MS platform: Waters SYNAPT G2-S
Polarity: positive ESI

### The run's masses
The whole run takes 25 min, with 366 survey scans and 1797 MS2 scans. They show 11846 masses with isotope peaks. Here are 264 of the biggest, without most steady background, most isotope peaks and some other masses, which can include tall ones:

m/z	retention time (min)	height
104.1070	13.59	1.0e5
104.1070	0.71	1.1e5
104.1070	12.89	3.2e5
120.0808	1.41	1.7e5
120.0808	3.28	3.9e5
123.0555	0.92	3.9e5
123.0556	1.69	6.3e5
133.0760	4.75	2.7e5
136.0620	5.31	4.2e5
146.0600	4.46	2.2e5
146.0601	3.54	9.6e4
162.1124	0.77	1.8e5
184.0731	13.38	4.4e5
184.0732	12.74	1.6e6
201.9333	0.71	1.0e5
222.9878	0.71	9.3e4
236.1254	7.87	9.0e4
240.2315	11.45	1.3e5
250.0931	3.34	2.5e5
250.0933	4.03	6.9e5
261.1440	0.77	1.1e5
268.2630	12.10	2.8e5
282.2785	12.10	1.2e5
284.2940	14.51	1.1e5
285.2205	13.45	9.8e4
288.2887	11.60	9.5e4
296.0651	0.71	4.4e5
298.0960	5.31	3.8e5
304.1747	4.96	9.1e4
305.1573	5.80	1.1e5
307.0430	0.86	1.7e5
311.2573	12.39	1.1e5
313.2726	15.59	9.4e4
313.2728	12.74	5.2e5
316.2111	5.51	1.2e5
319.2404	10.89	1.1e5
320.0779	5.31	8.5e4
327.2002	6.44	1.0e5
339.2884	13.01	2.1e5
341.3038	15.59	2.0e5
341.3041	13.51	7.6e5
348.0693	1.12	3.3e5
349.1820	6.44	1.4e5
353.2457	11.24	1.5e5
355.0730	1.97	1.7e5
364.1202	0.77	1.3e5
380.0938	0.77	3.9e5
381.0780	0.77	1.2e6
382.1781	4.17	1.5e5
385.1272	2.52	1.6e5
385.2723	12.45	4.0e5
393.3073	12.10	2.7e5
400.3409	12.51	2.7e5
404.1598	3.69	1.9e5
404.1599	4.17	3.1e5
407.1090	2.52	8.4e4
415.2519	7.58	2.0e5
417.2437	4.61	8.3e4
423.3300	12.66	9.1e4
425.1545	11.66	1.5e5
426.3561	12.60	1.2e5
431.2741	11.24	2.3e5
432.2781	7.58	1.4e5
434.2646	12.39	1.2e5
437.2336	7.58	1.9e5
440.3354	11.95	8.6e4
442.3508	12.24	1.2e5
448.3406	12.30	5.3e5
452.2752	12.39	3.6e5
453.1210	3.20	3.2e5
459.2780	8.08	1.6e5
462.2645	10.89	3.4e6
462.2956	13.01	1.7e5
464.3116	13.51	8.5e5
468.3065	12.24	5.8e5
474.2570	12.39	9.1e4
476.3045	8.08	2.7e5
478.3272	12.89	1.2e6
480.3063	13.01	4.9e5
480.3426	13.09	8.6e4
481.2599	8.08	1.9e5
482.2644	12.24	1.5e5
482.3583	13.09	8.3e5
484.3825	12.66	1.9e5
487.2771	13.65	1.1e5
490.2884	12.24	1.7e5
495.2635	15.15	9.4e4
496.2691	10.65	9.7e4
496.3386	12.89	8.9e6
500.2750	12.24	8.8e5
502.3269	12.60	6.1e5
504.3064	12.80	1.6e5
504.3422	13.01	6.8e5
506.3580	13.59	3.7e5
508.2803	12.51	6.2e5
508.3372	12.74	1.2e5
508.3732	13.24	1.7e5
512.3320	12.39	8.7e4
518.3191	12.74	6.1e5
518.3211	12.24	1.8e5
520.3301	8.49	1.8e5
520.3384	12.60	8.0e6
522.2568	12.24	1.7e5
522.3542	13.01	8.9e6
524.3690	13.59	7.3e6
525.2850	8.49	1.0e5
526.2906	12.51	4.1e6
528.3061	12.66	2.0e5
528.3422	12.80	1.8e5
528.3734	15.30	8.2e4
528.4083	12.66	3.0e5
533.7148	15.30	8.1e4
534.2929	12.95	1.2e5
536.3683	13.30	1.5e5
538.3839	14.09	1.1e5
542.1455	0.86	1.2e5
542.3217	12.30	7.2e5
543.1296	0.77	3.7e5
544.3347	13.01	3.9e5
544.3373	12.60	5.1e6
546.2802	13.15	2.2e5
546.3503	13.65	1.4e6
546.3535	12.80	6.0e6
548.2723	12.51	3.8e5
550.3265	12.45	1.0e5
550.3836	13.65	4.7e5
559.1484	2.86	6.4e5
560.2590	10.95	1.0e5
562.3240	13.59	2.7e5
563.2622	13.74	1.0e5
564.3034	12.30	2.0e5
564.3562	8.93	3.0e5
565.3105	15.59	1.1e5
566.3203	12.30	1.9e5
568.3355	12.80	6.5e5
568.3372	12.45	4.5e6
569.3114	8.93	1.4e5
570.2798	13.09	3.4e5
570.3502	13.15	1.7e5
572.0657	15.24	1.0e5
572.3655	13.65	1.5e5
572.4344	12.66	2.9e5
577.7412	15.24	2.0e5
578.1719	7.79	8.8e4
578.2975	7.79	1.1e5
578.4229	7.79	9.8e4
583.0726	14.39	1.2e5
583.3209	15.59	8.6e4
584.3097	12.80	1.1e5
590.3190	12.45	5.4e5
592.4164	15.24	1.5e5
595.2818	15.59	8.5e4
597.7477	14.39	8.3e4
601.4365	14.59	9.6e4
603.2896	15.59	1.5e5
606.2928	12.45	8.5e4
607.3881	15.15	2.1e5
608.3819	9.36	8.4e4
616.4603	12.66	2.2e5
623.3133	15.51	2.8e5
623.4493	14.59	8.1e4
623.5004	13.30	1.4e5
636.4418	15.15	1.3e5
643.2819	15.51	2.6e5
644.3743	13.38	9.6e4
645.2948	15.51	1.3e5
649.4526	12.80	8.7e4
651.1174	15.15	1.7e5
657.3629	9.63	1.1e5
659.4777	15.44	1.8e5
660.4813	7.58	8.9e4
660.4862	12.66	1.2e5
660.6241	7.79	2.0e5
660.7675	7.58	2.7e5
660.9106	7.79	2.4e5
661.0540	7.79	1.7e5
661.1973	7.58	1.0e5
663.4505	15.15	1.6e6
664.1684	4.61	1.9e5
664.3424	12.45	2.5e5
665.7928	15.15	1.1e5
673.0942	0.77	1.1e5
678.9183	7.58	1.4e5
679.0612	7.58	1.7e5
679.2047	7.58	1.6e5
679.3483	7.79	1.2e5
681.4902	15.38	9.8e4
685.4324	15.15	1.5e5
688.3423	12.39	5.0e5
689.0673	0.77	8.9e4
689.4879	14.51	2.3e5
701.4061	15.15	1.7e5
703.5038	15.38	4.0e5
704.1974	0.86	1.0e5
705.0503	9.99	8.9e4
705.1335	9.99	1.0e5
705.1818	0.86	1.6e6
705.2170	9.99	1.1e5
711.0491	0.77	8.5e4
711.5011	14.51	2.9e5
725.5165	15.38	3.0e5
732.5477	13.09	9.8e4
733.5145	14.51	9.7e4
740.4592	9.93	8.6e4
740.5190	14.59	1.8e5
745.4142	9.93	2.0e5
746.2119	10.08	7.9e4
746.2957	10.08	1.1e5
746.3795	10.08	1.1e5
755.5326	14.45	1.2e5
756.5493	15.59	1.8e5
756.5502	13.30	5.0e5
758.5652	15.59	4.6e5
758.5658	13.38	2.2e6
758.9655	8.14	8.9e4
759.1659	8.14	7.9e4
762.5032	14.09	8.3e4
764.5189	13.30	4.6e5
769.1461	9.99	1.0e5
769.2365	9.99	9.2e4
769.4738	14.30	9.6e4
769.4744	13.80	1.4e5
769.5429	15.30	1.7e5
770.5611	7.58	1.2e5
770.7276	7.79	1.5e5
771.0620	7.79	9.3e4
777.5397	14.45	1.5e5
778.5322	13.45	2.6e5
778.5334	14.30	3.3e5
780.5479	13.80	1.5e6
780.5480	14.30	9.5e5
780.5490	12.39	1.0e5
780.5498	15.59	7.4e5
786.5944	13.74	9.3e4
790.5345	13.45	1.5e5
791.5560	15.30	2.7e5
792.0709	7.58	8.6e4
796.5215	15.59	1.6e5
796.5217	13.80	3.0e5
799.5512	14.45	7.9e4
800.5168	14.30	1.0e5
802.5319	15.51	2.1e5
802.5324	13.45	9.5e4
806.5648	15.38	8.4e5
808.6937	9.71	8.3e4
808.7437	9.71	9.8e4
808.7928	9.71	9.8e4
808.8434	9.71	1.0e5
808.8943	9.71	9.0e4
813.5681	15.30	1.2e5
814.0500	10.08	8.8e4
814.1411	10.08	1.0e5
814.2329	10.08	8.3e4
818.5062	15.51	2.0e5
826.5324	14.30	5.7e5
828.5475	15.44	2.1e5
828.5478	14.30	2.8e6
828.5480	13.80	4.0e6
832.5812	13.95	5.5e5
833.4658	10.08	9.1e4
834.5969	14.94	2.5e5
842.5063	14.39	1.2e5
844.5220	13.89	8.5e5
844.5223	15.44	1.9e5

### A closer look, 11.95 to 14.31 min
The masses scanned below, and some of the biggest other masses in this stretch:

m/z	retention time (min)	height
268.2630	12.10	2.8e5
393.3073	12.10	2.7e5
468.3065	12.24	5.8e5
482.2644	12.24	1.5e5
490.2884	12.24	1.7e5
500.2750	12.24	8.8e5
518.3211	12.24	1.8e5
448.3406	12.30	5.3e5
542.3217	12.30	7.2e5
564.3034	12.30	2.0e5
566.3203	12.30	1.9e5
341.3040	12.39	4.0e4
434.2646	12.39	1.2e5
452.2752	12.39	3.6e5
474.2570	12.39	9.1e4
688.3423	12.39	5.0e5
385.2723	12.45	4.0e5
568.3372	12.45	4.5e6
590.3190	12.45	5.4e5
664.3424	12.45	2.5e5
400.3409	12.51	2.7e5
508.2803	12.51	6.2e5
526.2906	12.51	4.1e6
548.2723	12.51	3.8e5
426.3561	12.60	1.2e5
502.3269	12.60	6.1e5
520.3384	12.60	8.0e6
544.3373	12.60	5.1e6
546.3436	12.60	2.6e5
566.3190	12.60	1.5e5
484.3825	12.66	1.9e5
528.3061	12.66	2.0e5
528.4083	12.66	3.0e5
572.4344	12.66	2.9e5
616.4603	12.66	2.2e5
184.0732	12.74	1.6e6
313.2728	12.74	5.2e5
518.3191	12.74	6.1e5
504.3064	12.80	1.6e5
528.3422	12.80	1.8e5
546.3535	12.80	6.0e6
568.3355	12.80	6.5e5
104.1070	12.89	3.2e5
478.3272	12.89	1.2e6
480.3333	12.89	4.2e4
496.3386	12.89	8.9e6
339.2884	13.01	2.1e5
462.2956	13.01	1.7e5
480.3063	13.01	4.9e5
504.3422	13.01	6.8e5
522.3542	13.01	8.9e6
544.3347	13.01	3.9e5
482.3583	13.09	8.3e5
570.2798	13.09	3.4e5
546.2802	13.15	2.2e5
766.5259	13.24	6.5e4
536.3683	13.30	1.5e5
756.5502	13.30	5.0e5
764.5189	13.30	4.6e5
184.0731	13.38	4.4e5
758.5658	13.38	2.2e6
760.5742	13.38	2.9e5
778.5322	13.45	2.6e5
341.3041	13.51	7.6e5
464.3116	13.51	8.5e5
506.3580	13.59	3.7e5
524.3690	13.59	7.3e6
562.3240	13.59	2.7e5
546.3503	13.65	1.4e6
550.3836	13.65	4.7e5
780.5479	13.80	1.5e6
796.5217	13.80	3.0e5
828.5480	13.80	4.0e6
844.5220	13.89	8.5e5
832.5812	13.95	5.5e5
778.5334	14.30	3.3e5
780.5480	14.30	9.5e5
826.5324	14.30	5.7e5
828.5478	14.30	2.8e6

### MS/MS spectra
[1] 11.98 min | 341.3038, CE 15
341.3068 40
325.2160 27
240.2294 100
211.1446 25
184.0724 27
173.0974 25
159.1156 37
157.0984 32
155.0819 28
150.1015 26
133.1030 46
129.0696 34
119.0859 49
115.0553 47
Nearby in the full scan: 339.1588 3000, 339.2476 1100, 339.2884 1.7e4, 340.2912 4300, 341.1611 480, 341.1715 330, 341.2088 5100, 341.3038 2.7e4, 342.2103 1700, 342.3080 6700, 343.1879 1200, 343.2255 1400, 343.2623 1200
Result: Fragments with one fitting formula: 129.0696 C10H9+, 119.0859 C9H11+.

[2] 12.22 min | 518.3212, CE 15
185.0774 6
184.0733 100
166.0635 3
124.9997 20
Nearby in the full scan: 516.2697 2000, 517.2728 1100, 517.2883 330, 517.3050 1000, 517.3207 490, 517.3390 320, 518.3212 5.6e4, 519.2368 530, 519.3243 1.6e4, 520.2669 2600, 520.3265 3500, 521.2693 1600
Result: Probably LPC 18:3, C26H48NO7P, as [M+H]+.
Annotated peaks: 184.0733: C5H15NO4P+; 124.9997: C2H6O4P+

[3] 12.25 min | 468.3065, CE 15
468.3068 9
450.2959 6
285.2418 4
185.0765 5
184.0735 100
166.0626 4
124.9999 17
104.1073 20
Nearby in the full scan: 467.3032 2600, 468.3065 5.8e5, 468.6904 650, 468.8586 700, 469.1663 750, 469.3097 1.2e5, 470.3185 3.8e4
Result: Lipid: LPC 14:0 (C22H46NO7P, [M+H]+). Branching and the place of the chain on the backbone are not determined.
Annotated peaks: 468.3068: C22H47NO7P+ (precursor); 450.2959: C22H45NO6P+ (H2O lost); 285.2418: C17H33O3+ (C5H14NO4P lost); 184.0735: C5H15NO4P+; 166.0626: C5H13NO3P+; 124.9999: C2H6O4P+; 104.1073: C5H14NO+

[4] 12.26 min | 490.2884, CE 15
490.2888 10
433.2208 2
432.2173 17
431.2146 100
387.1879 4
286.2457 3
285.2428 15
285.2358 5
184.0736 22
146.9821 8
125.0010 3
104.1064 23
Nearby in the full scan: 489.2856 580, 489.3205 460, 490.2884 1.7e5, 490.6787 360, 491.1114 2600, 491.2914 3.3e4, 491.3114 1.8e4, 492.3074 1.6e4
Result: Comes out with scan 3, and together they fit one molecule, C22H46NO7P, as [M+H]+ there and [M+Na]+ here. C22H46NO7P, [M+Na]+: LPC 14:0 or an isomer (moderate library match). Class: lysophosphatidylcholine.
Annotated peaks: 490.2888: C22H46NNaO7P+ (precursor); 431.2146: C19H37NaO7P+ (C3H9N lost); 285.2428: C17H33O3+; 146.9821: C2H5NaO4P+; 104.1064: C5H14NO+

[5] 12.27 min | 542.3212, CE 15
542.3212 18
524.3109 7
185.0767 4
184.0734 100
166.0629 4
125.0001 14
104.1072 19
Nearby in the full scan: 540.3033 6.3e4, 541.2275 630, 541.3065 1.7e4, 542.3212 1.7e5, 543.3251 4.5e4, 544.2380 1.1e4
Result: LPC 20:5, C28H48NO7P, [M+H]+; lysophosphatidylcholine by its class-specific fragments.
Annotated peaks: 542.3212: C28H49NO7P+ (precursor); 524.3109: C28H47NO6P+ (H2O lost); 184.0734: C5H15NO4P+; 125.0001: C2H6O4P+; 104.1072: C5H14NO+

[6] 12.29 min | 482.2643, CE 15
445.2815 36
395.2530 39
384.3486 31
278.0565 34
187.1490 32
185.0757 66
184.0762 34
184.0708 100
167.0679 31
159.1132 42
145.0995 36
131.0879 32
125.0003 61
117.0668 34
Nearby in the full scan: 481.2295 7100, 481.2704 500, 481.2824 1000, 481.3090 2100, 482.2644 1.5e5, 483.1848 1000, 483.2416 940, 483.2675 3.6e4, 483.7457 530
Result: Best ion formula, uncertain: C25H41NO6P+. This ion alone may not settle the call.

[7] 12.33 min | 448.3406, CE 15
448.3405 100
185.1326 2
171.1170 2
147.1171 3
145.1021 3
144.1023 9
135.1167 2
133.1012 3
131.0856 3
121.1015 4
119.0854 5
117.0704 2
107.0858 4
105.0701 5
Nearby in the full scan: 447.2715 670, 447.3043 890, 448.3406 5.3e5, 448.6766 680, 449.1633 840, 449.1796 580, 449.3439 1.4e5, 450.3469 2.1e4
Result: Level 3: related to FA 20:4 amide of gamma-aminobutyric acid, with +C3H6O (+58.0419 Da). That gives C27H45NO4 ([M+H]+). The formula is firmer than the structure.
Annotated peaks: 448.3405: C27H46NO4+ (precursor); 185.1326: C14H17+; 171.1170: C13H15+; 147.1171: C11H15+; 145.1021: C11H13+; 144.1023: C7H14NO2+; 135.1167: C10H15+; 133.1012: C10H13+; 131.0856: C10H11+; 121.1015: C9H13+; 119.0854: C9H11+; 117.0704: C9H9+; 107.0858: C8H11+; 105.0701: C8H9+

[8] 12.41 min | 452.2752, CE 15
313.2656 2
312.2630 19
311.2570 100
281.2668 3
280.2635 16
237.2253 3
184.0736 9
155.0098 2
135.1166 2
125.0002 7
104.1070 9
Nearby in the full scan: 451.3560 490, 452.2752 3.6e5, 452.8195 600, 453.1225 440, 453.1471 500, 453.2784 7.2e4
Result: Ion formula C21H43NO7P+; adduct and structure open. Likely class: Glycerophospholipids.
Annotated peaks: 311.2570: C19H35O3+ (C2H8NO4P lost); 280.2635: C18H34NO+ (C3H9O6P lost); 184.0736: C5H15NO4P+; 125.0002: C2H6O4P+; 104.1070: C5H14NO+

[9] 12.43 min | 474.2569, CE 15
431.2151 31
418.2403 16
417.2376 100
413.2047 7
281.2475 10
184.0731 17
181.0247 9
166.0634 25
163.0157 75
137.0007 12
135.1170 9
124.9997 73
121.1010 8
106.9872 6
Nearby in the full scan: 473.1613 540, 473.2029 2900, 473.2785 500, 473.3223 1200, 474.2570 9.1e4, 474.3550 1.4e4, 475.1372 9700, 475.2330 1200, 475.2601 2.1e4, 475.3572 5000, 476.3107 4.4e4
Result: Probably LPE 16:1, C21H42NO7P, as [M+Na]+. This ion alone may not settle the call.
Annotated peaks: 431.2151: C19H37NaO7P+ (C2H5N lost); 417.2376: C19H39NaO6P+ (C2H3NO lost); 413.2047: C19H35NaO6P+ (C2H7NO lost); 281.2475: C18H33O2+ (C3H9NNaO5P lost); 181.0247: C3H11NaO5P+; 135.1170: C10H15+; 121.1010: C9H13+; 106.9872: H5NaO3P+

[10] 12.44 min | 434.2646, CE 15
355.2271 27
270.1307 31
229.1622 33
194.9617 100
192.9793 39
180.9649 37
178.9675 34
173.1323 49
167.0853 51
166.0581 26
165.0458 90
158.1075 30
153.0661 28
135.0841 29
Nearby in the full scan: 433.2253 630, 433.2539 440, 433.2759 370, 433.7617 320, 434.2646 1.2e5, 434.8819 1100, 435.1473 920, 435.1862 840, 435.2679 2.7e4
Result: Ion formula C21H41NO6P+; adduct and structure open. This ion alone may not settle the call. Some main peaks are unassigned, so the spectrum may be mixed.

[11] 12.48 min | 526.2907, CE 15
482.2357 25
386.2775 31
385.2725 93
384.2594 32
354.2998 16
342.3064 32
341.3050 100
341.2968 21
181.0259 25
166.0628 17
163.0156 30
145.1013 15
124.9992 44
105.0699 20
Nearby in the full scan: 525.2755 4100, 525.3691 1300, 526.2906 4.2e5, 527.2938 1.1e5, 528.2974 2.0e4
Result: Best ion formula, uncertain: C27H45NO7P+. Likely class: Glycerophospholipids.
Annotated peaks: 354.2998: C21H40NO3+ (C6H5O4P lost); 341.3050: C21H41O3+ (C6H4NO4P lost); 181.0259: C5H10O5P+; 166.0628: C5H13NO3P+; 163.0156: C5H8O4P+; 145.1013: C11H13+; 124.9992: C2H6O4P+; 105.0699: C8H9+

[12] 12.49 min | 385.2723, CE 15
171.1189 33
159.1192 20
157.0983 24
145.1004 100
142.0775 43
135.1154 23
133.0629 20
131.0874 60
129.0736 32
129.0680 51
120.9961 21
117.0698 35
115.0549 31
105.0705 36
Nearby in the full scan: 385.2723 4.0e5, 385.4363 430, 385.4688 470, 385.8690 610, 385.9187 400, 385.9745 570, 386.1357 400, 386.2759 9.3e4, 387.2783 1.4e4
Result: Best ion formula, uncertain: C25H37O3+. Some main peaks are unassigned, so the spectrum may be mixed.

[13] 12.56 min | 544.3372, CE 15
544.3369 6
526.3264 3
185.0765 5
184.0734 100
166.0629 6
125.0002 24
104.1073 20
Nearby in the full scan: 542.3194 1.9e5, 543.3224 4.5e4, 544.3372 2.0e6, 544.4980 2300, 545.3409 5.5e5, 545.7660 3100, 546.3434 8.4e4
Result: Lipid: LPC 20:4 (C28H50NO7P, [M+H]+).
Annotated peaks: 544.3369: C28H51NO7P+ (precursor); 184.0734: C5H15NO4P+; 166.0629: C5H13NO3P+; 125.0002: C2H6O4P+; 104.1073: C5H14NO+

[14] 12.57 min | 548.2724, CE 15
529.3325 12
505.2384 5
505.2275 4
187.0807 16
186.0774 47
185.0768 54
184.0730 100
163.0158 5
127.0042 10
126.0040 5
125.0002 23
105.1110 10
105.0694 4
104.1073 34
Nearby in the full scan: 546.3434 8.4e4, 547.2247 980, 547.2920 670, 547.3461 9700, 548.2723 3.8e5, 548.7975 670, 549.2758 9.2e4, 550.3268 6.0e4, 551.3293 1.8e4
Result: Best ion formula, uncertain: C27H44NNaO7P+. Likely class: Glycerophospholipids. This ion alone may not settle the call.
Annotated peaks: 104.1073: C5H14NO+

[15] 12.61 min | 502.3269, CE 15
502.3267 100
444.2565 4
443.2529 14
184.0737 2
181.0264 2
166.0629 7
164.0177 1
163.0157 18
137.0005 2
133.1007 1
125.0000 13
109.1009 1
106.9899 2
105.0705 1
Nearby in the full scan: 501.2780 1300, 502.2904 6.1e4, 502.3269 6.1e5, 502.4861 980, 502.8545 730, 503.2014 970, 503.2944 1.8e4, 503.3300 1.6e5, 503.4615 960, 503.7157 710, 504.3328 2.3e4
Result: Probably LPC O-18:4, C26H48NO6P, as [M+H]+.
Annotated peaks: 502.3267: C26H49NO6P+ (precursor); 184.0737: C5H15NO4P+; 181.0264: C5H10O5P+; 166.0629: C5H13NO3P+; 163.0157: C5H8O4P+; 137.0005: C3H6O4P+; 133.1007: C10H13+; 125.0000: C2H6O4P+; 109.1009: C8H13+; 106.9899: C2H4O3P+; 105.0705: C8H9+

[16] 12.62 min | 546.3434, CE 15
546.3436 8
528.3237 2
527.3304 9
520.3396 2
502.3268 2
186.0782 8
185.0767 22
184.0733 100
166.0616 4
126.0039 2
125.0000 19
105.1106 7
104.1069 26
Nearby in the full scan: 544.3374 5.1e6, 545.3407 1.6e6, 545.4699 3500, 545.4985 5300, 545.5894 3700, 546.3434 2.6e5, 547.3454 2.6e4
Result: Probably LPC 20:4, C28H50NO7P, as [M+H]+. What was isolated is the M+2 isotope of that ion.

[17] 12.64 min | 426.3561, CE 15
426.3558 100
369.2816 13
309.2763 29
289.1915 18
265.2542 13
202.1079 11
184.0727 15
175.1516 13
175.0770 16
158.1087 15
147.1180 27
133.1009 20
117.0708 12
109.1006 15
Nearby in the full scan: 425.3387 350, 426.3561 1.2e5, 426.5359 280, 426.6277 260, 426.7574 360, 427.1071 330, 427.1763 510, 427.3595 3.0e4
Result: Fragments with one fitting formula: 133.1009 C10H13+, 117.0708 C9H9+, 109.1006 C8H13+.

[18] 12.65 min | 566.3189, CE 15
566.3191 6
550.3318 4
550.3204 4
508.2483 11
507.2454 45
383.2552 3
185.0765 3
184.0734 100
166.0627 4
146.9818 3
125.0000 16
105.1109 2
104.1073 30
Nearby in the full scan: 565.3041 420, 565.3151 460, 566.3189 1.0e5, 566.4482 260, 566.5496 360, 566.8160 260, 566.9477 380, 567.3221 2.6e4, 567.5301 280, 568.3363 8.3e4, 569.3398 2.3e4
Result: Elutes with scan 13, and together they fit one molecule, C28H50NO7P, as [M+H]+ there and [M+Na]+ here. The ion is then C28H50NNaO7P+.
Annotated peaks: 566.3191: C28H50NNaO7P+ (precursor); 104.1073: C5H14NO+

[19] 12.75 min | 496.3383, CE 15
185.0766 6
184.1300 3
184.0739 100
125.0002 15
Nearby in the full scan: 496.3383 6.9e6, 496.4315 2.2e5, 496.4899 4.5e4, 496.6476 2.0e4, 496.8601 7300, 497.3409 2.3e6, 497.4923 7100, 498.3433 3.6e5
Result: Ion formula C24H51NO7P+; adduct and structure open. Likely class: Glycerophospholipids.
Annotated peaks: 184.0739: C5H15NO4P+; 125.0002: C2H6O4P+

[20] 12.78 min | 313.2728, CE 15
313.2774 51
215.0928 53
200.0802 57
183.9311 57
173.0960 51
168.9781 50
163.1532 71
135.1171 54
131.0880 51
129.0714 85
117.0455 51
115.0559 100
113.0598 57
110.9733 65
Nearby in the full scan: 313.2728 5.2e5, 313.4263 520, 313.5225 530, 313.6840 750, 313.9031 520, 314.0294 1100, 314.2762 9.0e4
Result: Best ion formula, uncertain: C19H37O3+. May be an in-source fragment. Some main peaks are unassigned, so the spectrum may be mixed.

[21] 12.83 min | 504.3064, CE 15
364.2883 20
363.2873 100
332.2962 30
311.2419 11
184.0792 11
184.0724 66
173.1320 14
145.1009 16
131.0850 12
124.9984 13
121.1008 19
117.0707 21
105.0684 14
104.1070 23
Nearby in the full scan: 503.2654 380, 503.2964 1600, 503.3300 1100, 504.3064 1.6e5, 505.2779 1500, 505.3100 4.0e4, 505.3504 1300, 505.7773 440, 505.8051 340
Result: Best ion formula, uncertain: C25H47NO7P+. Likely class: Glycerophospholipids.
Annotated peaks: 332.2962: C22H38NO+ (C3H9O6P lost); 184.0724: C5H15NO4P+; 173.1320: C13H17+; 145.1009: C11H13+; 131.0850: C10H11+; 121.1008: C9H13+; 117.0707: C9H9+; 104.1070: C5H14NO+

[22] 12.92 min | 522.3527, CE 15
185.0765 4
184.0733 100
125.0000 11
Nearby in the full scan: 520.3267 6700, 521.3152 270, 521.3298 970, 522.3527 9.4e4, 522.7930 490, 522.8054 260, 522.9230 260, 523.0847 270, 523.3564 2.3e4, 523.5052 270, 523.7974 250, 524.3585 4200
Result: Ion formula C26H53NO7P+; adduct and structure open. Likely class: Glycerophospholipids.
Annotated peaks: 184.0733: C5H15NO4P+; 125.0000: C2H6O4P+

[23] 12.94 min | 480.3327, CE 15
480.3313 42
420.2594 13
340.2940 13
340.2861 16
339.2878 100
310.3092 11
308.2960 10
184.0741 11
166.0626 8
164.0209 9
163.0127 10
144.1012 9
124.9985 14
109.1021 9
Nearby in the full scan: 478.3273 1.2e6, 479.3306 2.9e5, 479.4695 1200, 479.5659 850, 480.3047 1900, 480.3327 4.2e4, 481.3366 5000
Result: Best ion formula, uncertain: C24H49NO6P+. What was isolated is the M+2 isotope of that ion.

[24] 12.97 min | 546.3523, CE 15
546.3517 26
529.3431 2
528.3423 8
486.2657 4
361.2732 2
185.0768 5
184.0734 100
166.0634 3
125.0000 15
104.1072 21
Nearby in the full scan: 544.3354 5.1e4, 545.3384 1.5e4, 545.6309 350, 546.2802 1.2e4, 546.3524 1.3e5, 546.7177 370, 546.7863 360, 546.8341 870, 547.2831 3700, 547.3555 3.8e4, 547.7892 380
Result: lysophosphatidylcholine; LPC 20:3; C28H52NO7P; [M+H]+.
Annotated peaks: 546.3517: C28H53NO7P+ (precursor); 528.3423: C28H51NO6P+ (H2O lost); 184.0734: C5H15NO4P+; 125.0000: C2H6O4P+; 104.1072: C5H14NO+

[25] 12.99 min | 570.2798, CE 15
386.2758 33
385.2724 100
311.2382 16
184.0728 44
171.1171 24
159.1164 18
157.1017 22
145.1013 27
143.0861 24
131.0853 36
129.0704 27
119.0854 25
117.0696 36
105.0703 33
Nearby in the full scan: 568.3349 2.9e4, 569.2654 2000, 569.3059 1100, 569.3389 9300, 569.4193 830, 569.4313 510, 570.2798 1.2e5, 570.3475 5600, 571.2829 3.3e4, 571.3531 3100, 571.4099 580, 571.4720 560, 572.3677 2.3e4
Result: Ion formula C28H45NO9P+; adduct and structure open. Likely class: Glycerophospholipids.
Annotated peaks: 311.2382: C22H31O+; 184.0728: C5H15NO4P+; 171.1171: C13H15+; 159.1164: C12H15+; 157.1017: C12H13+; 145.1013: C11H13+; 143.0861: C11H11+; 131.0853: C10H11+; 129.0704: C10H9+; 119.0854: C9H11+; 117.0696: C9H9+; 105.0703: C8H9+

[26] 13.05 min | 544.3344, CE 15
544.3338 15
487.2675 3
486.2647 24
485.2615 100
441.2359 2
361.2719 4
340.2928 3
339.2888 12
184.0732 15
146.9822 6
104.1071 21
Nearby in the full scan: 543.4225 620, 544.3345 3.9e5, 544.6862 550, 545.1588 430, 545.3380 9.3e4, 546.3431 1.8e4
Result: Comes out with scan 22, and the two masses fit one molecule, C26H52NO7P, as [M+H]+ there and [M+Na]+ here. So this ion is probably C26H52NNaO7P+.
Annotated peaks: 544.3338: C26H52NNaO7P+ (precursor); 485.2615: C23H43NaO7P+ (C3H9N lost); 146.9822: C2H5NaO4P+; 104.1071: C5H14NO+

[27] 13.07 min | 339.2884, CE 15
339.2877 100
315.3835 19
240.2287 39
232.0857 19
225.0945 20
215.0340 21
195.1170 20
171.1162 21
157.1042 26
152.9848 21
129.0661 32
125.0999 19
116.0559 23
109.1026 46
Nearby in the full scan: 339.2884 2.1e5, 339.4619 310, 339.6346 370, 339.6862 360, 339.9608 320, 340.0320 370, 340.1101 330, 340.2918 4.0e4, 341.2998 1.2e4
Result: Comes out with scan 26, which has this ion among its fragments, so it may be a piece broken off in the ion source. From this scan alone: Best ion formula, uncertain: C21H39O3+. Some main peaks are unassigned, so the spectrum may be mixed.

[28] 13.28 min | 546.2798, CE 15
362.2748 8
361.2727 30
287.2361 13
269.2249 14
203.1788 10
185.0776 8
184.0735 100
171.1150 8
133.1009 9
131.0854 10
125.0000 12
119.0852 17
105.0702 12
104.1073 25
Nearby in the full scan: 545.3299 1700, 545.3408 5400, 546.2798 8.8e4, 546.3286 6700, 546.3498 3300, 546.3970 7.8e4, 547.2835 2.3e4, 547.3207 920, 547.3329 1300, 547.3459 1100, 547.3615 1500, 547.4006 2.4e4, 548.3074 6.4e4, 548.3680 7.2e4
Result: C26H45NO9P+; most likely C26H44NO9P as [M+H]+. No structure assigned. Likely class: Glycerophospholipids.
Annotated peaks: 361.2727: C23H37O3+ (C3H8NO6P lost); 287.2361: C20H31O+; 203.1788: C15H23+; 184.0735: C5H15NO4P+; 133.1009: C10H13+; 131.0854: C10H11+; 125.0000: C2H6O4P+; 119.0852: C9H11+; 105.0702: C8H9+; 104.1073: C5H14NO+

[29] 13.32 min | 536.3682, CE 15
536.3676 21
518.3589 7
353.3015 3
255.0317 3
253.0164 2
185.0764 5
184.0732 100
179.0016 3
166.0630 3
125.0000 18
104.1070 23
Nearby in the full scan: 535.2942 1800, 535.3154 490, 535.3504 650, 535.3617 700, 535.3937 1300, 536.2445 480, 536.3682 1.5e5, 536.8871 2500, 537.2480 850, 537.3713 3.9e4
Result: Level 3: LPC 19:1 | C27H54NO7P | [M+H]+. The chain is known only by its carbons and double bonds.
Annotated peaks: 536.3676: C27H55NO7P+ (precursor); 518.3589: C27H53NO6P+ (H2O lost); 184.0732: C5H15NO4P+; 125.0000: C2H6O4P+; 104.1070: C5H14NO+

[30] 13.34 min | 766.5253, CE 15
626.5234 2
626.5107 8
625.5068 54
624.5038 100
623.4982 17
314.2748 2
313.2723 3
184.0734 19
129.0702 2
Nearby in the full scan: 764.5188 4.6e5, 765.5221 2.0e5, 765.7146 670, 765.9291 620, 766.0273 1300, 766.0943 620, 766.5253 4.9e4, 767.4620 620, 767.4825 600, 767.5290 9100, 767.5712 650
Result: Best ion formula, uncertain: C43H75NO8P+. Likely class: Glycerophospholipids. What was isolated is the M+2 isotope of that ion.

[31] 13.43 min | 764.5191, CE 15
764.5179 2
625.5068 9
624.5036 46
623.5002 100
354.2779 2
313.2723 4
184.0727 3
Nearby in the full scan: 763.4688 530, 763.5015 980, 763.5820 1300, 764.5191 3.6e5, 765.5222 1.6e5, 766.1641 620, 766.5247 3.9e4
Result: Lipid: PE 38:6 (C43H74NO8P, [M+H]+).

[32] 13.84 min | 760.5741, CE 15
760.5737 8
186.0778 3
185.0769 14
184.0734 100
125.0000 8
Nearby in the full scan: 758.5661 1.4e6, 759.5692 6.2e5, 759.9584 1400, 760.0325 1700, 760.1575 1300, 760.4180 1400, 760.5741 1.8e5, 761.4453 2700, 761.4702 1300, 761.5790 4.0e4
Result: A weak lead: PC 34:2, C42H80NO8P, [M+H]+. What was isolated is the M+2 isotope of that ion.

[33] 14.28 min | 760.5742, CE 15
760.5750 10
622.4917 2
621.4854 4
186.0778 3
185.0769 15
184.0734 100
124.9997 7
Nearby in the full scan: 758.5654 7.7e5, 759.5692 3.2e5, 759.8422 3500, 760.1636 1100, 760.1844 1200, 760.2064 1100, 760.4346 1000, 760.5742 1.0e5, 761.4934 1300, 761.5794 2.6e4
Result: A weak lead: PC 34:2, C42H80NO8P, [M+H]+. What was isolated is the M+2 isotope of that ion.

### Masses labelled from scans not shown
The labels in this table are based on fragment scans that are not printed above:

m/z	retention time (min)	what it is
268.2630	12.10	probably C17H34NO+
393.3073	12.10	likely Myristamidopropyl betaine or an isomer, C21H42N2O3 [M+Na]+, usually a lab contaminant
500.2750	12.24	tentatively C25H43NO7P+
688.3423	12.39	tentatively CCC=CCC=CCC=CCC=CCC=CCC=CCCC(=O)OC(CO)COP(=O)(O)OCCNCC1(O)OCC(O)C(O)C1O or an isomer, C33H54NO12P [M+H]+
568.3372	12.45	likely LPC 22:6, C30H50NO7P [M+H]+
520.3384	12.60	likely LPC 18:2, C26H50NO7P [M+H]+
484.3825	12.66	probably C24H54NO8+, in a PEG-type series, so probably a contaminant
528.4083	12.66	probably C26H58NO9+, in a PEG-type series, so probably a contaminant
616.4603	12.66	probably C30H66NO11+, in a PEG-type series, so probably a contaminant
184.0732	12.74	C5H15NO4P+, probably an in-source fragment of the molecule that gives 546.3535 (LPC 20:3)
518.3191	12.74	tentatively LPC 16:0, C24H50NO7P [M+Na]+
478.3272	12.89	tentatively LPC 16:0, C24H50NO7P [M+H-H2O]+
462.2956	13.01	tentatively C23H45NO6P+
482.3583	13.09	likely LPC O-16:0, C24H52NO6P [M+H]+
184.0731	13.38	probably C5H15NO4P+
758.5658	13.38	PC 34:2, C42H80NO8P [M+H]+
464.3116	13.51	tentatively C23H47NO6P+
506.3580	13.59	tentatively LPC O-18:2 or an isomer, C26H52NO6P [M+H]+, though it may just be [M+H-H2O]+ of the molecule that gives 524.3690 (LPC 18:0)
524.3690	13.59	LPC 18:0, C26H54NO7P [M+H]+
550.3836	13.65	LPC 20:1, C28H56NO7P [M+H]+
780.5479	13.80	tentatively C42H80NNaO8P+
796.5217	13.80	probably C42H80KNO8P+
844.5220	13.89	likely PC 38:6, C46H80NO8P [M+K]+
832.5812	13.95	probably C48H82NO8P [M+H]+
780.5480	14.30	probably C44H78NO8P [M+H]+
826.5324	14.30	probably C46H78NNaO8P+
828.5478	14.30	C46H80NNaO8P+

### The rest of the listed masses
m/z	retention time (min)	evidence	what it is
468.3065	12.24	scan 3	LPC 14:0, C22H46NO7P [M+H]+
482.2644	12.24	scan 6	tentatively C25H41NO6P+
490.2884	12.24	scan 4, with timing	probably [M+Na]+ of the molecule that gives 468.3065 (LPC 14:0)
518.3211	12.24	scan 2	likely LPC 18:3, C26H48NO7P [M+H]+
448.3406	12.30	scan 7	probably C27H45NO4 [M+H]+
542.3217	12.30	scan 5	LPC 20:5, C28H48NO7P [M+H]+
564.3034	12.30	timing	probably [M+Na]+ of the molecule that gives 542.3217 (LPC 20:5)
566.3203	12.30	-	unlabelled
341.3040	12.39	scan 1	unlabelled
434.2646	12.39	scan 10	probably C21H41NO6P+ (the spectrum may be mixed)
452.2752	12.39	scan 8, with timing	probably [M+H]+ of the molecule that gives 474.2570 (likely LPE 16:1)
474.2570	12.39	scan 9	likely LPE 16:1, C21H42NO7P [M+Na]+
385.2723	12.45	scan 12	tentatively C25H37O3+ (the spectrum may be mixed)
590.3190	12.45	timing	probably [M+Na]+ of the molecule that gives 568.3372 (likely LPC 22:6)
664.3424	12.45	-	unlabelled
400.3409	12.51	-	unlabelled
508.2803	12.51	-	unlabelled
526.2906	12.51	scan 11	tentatively C27H45NO7P+
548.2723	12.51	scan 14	tentatively C27H44NNaO7P+
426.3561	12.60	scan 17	unlabelled
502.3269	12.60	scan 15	likely LPC O-18:4, C26H48NO6P [M+H]+
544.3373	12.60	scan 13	LPC 20:4, C28H50NO7P [M+H]+
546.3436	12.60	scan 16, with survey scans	probably an isotope peak of 544.3373
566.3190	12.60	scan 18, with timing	probably [M+Na]+ of the molecule that gives 544.3373 (LPC 20:4)
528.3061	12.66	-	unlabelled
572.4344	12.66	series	probably a PEG-type polymer or detergent, one of a series 44.026 Da apart in neutral mass
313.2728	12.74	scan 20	tentatively C19H37O3+ (the spectrum may be mixed)
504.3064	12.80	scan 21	tentatively C25H47NO7P+
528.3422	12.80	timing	probably [M+H-H2O]+ of the molecule that gives 546.3535 (LPC 20:3)
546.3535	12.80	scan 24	LPC 20:3, C28H52NO7P [M+H]+
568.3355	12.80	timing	probably [M+Na]+ of the molecule that gives 546.3535 (LPC 20:3)
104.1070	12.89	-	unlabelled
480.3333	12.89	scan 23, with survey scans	probably an isotope peak of 478.3272
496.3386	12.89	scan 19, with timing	probably [M+H]+ of the molecule that gives 478.3272 (tentatively LPC 16:0)
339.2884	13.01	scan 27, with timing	C21H39O3+, probably an in-source fragment of the molecule that gives 544.3347 (C26H52NO7P)
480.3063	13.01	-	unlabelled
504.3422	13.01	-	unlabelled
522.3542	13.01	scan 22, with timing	probably [M+H]+ of the molecule that gives 544.3347 (C26H52NO7P)
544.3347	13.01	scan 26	probably C26H52NO7P [M+Na]+
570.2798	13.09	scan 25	C28H45NO9P+
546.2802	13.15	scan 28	probably C26H44NO9P [M+H]+
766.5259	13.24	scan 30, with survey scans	probably an isotope peak of 764.5189
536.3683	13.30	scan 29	LPC 19:1, C27H54NO7P [M+H]+
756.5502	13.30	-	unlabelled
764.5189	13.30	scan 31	PE 38:6, C43H74NO8P [M+H]+
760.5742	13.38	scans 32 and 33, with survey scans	probably an isotope peak of 758.5658
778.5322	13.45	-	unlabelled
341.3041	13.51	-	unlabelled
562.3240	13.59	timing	probably [M+K]+ of the molecule that gives 524.3690 (LPC 18:0)
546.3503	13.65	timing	probably [M+Na]+ of the molecule that gives 524.3690 (LPC 18:0)
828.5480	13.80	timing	probably [M+Na]+ of the molecule that gives 844.5220 (likely PC 38:6)
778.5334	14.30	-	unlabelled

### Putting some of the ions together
- At 12.24 min, 2 masses probably come from one molecule, LPC 14:0 (C22H46NO7P): 468.3065 [M+H]+ and 490.2884 [M+Na]+.
- At 12.30 min, 2 masses probably come from one molecule, LPC 20:5 (C28H48NO7P): 542.3217 [M+H]+ and 564.3034 [M+Na]+.
- At 12.39 min, 2 masses probably come from one molecule, likely LPE 16:1 (C21H42NO7P): 474.2570 [M+Na]+ and 452.2752 [M+H]+.
- At 12.45 min, 2 masses probably come from one molecule, likely LPC 22:6 (C30H50NO7P): 568.3372 [M+H]+ and 590.3190 [M+Na]+.
- At 12.60 min, 2 masses probably come from one molecule, LPC 20:4 (C28H50NO7P): 544.3373 [M+H]+ and 566.3190 [M+Na]+.
- At 12.80 min, 4 masses probably come from one molecule, LPC 20:3 (C28H52NO7P): 546.3535 [M+H]+, 568.3355 [M+Na]+, 528.3422 [M+H-H2O]+ and 184.0732 fragment.
- At 12.89 min, 2 masses probably come from one molecule, tentatively LPC 16:0 (C24H50NO7P): 478.3272 [M+H-H2O]+ and 496.3386 [M+H]+.
- At 13.01 min, 3 masses probably come from one molecule, C26H52NO7P: 544.3347 [M+Na]+, 522.3542 [M+H]+ and 339.2884 fragment.
- At 13.59 min, 3 masses probably come from one molecule, LPC 18:0 (C26H54NO7P): 524.3690 [M+H]+, 546.3503 [M+Na]+ and 562.3240 [M+K]+.
- At 13.89 min, 2 masses probably come from one molecule, likely PC 38:6 (C46H80NO8P): 844.5220 [M+K]+ and 828.5480 [M+Na]+.